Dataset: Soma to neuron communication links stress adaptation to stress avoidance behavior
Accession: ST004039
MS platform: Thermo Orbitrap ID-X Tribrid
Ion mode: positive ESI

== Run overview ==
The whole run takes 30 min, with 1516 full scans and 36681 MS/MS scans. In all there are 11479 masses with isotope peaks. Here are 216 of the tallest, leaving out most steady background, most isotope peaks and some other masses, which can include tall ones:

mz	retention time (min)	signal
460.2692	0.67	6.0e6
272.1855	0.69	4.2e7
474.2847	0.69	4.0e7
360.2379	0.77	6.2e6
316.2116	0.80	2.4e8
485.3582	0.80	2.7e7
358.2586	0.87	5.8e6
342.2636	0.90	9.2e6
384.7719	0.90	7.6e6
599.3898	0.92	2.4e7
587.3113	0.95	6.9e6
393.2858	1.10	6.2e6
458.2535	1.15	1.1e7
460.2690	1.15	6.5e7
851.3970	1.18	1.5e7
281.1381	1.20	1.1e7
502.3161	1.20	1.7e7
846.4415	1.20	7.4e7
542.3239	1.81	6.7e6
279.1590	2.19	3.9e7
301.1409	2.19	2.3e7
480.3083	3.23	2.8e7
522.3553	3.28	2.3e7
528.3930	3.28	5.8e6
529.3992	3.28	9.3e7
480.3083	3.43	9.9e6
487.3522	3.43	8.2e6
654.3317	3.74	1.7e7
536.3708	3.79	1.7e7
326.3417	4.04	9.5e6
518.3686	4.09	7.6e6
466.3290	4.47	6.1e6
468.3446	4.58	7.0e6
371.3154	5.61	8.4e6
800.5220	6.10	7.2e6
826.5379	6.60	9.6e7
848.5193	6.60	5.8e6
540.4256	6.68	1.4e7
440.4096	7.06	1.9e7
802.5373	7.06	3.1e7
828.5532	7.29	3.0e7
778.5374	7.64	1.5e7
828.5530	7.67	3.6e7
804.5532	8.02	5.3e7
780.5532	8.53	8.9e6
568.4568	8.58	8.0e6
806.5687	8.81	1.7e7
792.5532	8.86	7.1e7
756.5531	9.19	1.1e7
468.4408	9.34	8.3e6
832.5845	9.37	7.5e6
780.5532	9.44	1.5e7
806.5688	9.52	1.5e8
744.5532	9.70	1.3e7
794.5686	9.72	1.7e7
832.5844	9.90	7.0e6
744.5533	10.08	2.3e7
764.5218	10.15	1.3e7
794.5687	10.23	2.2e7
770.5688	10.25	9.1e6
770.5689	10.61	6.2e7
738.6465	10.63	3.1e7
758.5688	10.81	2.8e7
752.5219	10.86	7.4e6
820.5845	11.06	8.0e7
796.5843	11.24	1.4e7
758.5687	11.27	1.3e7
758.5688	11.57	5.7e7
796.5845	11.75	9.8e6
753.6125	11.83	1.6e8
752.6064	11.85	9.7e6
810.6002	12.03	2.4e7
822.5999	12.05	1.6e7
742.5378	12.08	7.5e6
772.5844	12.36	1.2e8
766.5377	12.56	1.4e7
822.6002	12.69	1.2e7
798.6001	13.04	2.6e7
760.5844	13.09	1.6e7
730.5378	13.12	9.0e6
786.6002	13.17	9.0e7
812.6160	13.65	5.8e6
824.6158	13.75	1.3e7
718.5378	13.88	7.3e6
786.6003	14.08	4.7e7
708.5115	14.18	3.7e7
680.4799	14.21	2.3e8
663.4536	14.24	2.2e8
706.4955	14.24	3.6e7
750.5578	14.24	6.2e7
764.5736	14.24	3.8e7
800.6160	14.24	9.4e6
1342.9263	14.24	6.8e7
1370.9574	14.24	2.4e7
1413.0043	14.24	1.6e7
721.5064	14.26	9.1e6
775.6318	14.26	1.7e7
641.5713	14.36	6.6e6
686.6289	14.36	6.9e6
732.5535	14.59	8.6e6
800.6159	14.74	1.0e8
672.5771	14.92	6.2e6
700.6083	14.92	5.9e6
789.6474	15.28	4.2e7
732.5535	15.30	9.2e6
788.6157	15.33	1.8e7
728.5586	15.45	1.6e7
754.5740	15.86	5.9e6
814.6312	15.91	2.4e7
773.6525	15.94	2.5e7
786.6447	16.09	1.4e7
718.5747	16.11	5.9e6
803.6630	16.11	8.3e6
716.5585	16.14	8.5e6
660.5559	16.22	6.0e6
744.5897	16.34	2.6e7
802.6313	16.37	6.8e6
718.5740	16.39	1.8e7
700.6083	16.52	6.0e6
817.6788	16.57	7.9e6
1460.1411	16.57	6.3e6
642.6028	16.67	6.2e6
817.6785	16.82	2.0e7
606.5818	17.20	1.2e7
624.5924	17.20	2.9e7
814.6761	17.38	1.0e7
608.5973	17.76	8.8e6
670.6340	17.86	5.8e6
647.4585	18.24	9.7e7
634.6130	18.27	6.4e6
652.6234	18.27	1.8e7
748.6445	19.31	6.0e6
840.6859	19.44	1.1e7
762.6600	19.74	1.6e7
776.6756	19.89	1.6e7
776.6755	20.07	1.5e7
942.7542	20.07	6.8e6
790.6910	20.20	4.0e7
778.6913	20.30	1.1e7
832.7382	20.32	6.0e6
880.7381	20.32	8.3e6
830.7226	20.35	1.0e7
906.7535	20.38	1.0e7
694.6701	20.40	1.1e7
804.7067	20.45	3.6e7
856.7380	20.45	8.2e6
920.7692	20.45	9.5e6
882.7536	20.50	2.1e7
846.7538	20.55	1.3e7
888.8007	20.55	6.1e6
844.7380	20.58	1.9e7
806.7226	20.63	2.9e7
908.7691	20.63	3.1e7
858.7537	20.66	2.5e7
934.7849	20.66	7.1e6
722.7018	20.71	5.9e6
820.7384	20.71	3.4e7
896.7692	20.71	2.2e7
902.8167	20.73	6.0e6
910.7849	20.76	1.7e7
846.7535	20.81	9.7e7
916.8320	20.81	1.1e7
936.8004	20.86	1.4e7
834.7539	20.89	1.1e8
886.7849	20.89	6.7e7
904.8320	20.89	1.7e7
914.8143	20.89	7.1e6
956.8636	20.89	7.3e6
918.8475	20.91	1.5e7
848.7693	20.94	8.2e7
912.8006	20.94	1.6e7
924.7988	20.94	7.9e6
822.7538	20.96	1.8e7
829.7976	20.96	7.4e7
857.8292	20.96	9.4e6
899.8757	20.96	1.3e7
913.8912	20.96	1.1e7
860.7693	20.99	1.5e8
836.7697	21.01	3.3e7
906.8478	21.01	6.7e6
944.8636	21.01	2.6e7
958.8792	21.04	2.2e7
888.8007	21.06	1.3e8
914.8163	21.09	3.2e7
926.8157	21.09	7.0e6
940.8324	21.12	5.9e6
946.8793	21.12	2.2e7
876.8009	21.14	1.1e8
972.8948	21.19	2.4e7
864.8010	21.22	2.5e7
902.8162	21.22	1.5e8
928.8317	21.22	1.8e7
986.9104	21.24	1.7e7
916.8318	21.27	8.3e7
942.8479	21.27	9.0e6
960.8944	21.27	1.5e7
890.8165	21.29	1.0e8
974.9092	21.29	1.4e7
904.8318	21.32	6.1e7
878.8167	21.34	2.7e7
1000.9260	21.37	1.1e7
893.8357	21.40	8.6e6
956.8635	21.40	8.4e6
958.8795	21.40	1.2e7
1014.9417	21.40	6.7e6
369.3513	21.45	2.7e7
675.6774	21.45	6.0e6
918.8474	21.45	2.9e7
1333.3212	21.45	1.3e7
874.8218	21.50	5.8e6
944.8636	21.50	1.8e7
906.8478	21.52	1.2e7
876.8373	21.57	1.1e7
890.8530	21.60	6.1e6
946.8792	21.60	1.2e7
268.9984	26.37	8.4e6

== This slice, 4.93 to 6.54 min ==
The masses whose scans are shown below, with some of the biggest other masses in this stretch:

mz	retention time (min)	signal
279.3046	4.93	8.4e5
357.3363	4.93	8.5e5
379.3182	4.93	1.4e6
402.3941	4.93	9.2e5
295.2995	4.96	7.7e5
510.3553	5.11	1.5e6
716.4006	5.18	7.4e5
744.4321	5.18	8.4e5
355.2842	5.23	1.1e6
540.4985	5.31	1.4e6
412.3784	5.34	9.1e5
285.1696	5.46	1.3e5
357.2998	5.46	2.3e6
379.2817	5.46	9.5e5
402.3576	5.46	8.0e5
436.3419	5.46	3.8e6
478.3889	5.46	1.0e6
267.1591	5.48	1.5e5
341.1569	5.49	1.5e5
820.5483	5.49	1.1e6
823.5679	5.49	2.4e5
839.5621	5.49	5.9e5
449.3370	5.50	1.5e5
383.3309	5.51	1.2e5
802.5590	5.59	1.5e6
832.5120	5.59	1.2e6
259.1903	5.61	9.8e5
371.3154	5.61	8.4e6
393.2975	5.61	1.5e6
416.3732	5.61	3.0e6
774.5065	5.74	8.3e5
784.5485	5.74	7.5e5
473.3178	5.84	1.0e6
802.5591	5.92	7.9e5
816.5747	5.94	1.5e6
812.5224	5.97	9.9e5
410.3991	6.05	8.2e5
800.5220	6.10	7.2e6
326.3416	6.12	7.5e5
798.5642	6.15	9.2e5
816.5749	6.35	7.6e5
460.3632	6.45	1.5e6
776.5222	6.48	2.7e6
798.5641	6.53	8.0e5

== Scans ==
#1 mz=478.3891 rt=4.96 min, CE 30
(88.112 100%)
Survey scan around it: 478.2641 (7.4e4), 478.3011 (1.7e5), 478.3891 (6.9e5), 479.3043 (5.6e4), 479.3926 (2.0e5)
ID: Tentative composition C29H52NO4+. Estimated probability 0.79. Class: Steroids and steroid derivatives.
Fragment ions:
- m/z 88.112 C5H14N+

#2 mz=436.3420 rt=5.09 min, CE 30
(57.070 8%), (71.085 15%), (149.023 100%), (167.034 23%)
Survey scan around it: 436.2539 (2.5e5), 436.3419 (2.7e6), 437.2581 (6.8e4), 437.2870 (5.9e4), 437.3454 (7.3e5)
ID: Ion C26H46NO4+, likely [M+NH4]+ of C26H42O4; structure open. Estimated probability 0.97. Class: Benzene and substituted derivatives.
Fragment ions:
- m/z 167.034 C8H7O4+
- m/z 149.023 C8H5O3+
- m/z 71.085 C5H11+
- m/z 57.070 C4H9+

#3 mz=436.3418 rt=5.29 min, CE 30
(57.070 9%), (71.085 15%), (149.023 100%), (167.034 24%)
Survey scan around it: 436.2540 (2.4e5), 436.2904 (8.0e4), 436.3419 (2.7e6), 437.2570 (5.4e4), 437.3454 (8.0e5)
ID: Ion C26H46NO4+, likely [M+NH4]+ of C26H42O4; structure open. Estimated probability 0.97. Class: Benzene and substituted derivatives.
Fragment ions:
- m/z 167.034 C8H7O4+
- m/z 149.023 C8H5O3+
- m/z 71.085 C5H11+
- m/z 57.070 C4H9+

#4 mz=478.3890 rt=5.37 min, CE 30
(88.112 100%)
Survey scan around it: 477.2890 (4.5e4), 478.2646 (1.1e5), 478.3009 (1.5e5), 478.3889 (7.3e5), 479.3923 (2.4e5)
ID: Tentative composition C29H52NO4+. Estimated probability 0.76.
Fragment ions:
- m/z 88.112 C5H14N+

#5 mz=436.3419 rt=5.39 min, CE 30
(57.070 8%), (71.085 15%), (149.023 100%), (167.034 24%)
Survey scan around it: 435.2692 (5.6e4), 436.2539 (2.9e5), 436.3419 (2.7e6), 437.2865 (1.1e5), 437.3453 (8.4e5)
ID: Ion C26H46NO4+, likely [M+NH4]+ of C26H42O4; structure open. Estimated probability 0.97. Class: Benzene and substituted derivatives.
Fragment ions:
- m/z 167.034 C8H7O4+
- m/z 149.023 C8H5O3+
- m/z 71.085 C5H11+
- m/z 57.070 C4H9+

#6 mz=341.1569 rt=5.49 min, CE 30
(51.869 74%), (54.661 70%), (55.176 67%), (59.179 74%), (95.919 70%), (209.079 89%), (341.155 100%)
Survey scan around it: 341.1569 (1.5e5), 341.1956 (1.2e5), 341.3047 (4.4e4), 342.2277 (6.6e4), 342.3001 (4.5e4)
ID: Tentative composition C15H26NaO7+. Another ion of the same compound would help confirm this. Some main peaks are unassigned, so the spectrum may be mixed. The spectrum may be mixed.

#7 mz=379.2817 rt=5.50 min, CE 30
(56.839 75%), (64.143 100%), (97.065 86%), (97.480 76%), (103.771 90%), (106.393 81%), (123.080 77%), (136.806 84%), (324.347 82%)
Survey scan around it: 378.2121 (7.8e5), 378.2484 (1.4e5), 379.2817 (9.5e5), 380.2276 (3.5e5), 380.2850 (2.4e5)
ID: The ion is C21H40NaO4+. Another ion of the same compound would help confirm this. Some main peaks are unassigned, so the spectrum may be mixed.

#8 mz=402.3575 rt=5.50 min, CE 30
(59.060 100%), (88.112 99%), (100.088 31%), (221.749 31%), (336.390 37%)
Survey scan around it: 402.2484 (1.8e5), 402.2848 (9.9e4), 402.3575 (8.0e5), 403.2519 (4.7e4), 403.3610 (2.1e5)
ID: Tentative composition C23H48NO4+. This scan alone may not settle the call. Some main peaks are unassigned, so the spectrum may be mixed.

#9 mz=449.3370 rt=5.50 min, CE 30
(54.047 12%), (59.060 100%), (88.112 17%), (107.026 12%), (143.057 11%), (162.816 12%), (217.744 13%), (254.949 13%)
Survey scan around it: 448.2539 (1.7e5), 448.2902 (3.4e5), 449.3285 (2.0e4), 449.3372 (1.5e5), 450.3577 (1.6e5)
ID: Tentative composition C26H45N2O4+. This scan alone may not settle the call. Estimated probability 0.86.
Fragment ions:
- m/z 88.112 C5H14N+
- m/z 59.060 C2H7N2+

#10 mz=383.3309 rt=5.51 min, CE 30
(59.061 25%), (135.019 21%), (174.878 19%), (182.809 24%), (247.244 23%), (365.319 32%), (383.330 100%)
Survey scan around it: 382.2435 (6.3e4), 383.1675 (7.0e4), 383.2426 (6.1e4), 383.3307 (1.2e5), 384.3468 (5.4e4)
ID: The ion is C27H43O+. This scan alone may not settle the call. The spectrum may be mixed.

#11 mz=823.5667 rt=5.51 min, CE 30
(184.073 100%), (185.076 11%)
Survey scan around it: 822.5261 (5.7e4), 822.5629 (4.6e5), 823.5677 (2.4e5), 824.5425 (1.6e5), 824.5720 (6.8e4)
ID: Likely the lipid PC 38:6;O (C46H80NO9P, [M+H]+). What was isolated is the M+1 isotope of that ion. Estimated probability 0.83.

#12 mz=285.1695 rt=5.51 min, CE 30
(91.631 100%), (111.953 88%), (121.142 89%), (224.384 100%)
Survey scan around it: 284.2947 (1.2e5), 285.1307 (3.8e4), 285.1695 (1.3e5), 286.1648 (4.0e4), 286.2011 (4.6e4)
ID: Tentative composition C15H25O5+. Another ion of the same compound would help confirm this. Some main peaks are unassigned, so the spectrum may be mixed.

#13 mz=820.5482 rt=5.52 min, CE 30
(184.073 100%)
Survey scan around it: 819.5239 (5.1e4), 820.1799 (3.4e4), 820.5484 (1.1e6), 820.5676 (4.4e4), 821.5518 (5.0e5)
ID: Likely the lipid PC 38:7;O (C46H78NO9P, [M+H]+). Estimated probability 0.89.
Fragment ions:
- m/z 184.073 C5H15NO4P+

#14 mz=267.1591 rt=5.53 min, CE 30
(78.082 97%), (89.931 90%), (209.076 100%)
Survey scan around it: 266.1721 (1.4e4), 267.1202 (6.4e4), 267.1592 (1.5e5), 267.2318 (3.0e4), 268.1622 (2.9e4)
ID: The ion is C15H23O4+. This scan alone may not settle the call. Some main peaks are unassigned, so the spectrum may be mixed.

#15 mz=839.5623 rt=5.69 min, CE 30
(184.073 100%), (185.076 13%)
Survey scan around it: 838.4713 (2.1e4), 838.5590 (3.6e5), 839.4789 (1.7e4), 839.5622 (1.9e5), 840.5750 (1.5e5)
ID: Tentative composition C46H81NO10P+. What was isolated is the M+1 isotope of that ion. Estimated probability 0.88.

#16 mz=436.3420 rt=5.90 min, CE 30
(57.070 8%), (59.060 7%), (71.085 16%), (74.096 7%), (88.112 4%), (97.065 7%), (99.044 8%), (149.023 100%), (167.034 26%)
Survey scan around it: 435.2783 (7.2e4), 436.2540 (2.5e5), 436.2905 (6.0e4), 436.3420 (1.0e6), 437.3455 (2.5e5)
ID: Ion C26H46NO4+, likely [M+NH4]+ of C26H42O4; structure open. Estimated probability 0.95. Class: Benzene and substituted derivatives.
Fragment ions:
- m/z 167.034 C8H7O4+
- m/z 149.023 C8H5O3+
- m/z 99.044 C5H7O2+
- m/z 97.065 C6H9O+
- m/z 71.085 C5H11+
- m/z 57.070 C4H9+

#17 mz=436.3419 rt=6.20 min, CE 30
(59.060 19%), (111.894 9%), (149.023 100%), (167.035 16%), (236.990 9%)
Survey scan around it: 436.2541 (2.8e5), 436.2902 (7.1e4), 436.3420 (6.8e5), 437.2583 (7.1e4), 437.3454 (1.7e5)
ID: Tentative composition C26H46NO4+. Estimated probability 0.68. Class: Benzene and substituted derivatives.
Ranked candidates for C26H42O4 [M+NH4]+:
- Dinonyl phthalate, CCCCCCCCCOC(=O)c1ccccc1C(=O)OCCCCCCCCC, p=0.09
- 2-octadecoxycarbonylbenzoic acid, CCCCCCCCCCCCCCCCCCOC(=O)c1ccccc1C(=O)O, p=0.05
- none of these, p=0.86
Fragment ions:
- m/z 149.023 C8H5O3+

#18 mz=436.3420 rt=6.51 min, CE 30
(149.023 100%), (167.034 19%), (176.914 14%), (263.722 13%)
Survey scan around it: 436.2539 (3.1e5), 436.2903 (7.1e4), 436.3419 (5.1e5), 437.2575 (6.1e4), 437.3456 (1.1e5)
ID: The ion is C26H46NO4+. Estimated probability 0.93. Class: Benzene and substituted derivatives.
Ranked candidates for C26H42O4 [M+NH4]+:
- Dinonyl phthalate, CCCCCCCCCOC(=O)c1ccccc1C(=O)OCCCCCCCCC, p=0.18
- 2-octadecoxycarbonylbenzoic acid, CCCCCCCCCCCCCCCCCCOC(=O)c1ccccc1C(=O)O, p=0.06
- Octyl decyl phthalate, CCCCCCCCCCOC(=O)c1ccccc1C(=O)OCCCCCCCC, p=0.05
- bis(2-ethylheptyl) benzene-1,2-dicarboxylate, CCCCCC(CC)COC(=O)c1ccccc1C(=O)OCC(CC)CCCCC, p=0.04
- none of these, p=0.67
Fragment ions:
- m/z 167.034 C8H7O4+
- m/z 149.023 C8H5O3+

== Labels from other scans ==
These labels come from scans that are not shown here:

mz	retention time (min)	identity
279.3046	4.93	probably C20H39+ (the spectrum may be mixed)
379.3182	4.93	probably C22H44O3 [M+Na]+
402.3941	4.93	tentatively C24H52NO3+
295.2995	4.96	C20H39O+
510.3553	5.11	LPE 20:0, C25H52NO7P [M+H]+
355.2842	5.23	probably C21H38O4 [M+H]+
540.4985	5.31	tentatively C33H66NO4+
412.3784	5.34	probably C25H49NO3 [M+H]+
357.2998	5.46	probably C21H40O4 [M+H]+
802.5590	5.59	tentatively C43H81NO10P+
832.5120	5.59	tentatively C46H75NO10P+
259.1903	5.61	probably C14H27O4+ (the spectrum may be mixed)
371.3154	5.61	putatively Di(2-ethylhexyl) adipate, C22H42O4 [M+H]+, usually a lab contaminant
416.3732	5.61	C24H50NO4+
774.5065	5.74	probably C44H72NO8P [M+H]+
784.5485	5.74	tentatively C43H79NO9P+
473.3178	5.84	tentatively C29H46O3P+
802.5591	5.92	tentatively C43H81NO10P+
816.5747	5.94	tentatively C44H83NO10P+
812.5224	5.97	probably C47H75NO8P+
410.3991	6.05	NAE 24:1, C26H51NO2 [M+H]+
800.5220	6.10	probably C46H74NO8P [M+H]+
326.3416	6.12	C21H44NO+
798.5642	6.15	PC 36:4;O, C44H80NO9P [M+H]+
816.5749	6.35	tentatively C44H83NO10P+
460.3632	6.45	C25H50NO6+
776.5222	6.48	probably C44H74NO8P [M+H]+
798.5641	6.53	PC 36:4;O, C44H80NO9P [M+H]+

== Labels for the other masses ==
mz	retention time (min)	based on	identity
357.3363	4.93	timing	probably [M+H]+ of the molecule that gives 379.3182 (C22H44O3)
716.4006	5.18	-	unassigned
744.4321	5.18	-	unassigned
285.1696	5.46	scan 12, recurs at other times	tentatively C15H25O5+ (the spectrum may be mixed) (perhaps background, or a peak's tail)
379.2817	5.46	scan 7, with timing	probably [M+Na]+ of the molecule that gives 357.2998 (C21H40O4)
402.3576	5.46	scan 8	tentatively C23H48NO4+ (the spectrum may be mixed)
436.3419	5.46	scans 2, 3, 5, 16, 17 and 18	probably C26H42O4 [M+NH4]+
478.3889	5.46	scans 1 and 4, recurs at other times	tentatively C29H52NO4+ (perhaps background, or a peak's tail)
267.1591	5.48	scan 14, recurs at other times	probably C15H23O4+ (the spectrum may be mixed) (perhaps background, or a peak's tail)
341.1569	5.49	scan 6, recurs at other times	tentatively C15H26NaO7+ (the spectrum may be mixed) (perhaps background, or a peak's tail)
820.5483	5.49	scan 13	likely PC 38:7;O, C46H78NO9P [M+H]+
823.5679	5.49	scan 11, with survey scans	probably an isotope peak of 822.5637
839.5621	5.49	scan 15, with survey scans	probably an isotope peak of 838.5588
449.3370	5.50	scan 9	tentatively C26H45N2O4+
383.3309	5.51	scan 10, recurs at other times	probably C27H43O+ (the spectrum may be mixed) (perhaps background, or a peak's tail)
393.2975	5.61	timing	probably [M+Na]+ of the molecule that gives 371.3154 (putatively Di(2-ethylhexyl) adipate), usually a lab contaminant

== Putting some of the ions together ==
- At 4.93 min, 2 masses probably come from one molecule, C22H44O3: 379.3182 [M+Na]+ and 357.3363 [M+H]+.
- At 5.46 min, 2 masses probably come from one molecule, C21H40O4: 357.2998 [M+H]+ and 379.2817 [M+Na]+.
- At 5.61 min, 2 masses probably come from one molecule, putatively Di(2-ethylhexyl) adipate (C22H42O4), usually a lab contaminant: 371.3154 [M+H]+ and 393.2975 [M+Na]+.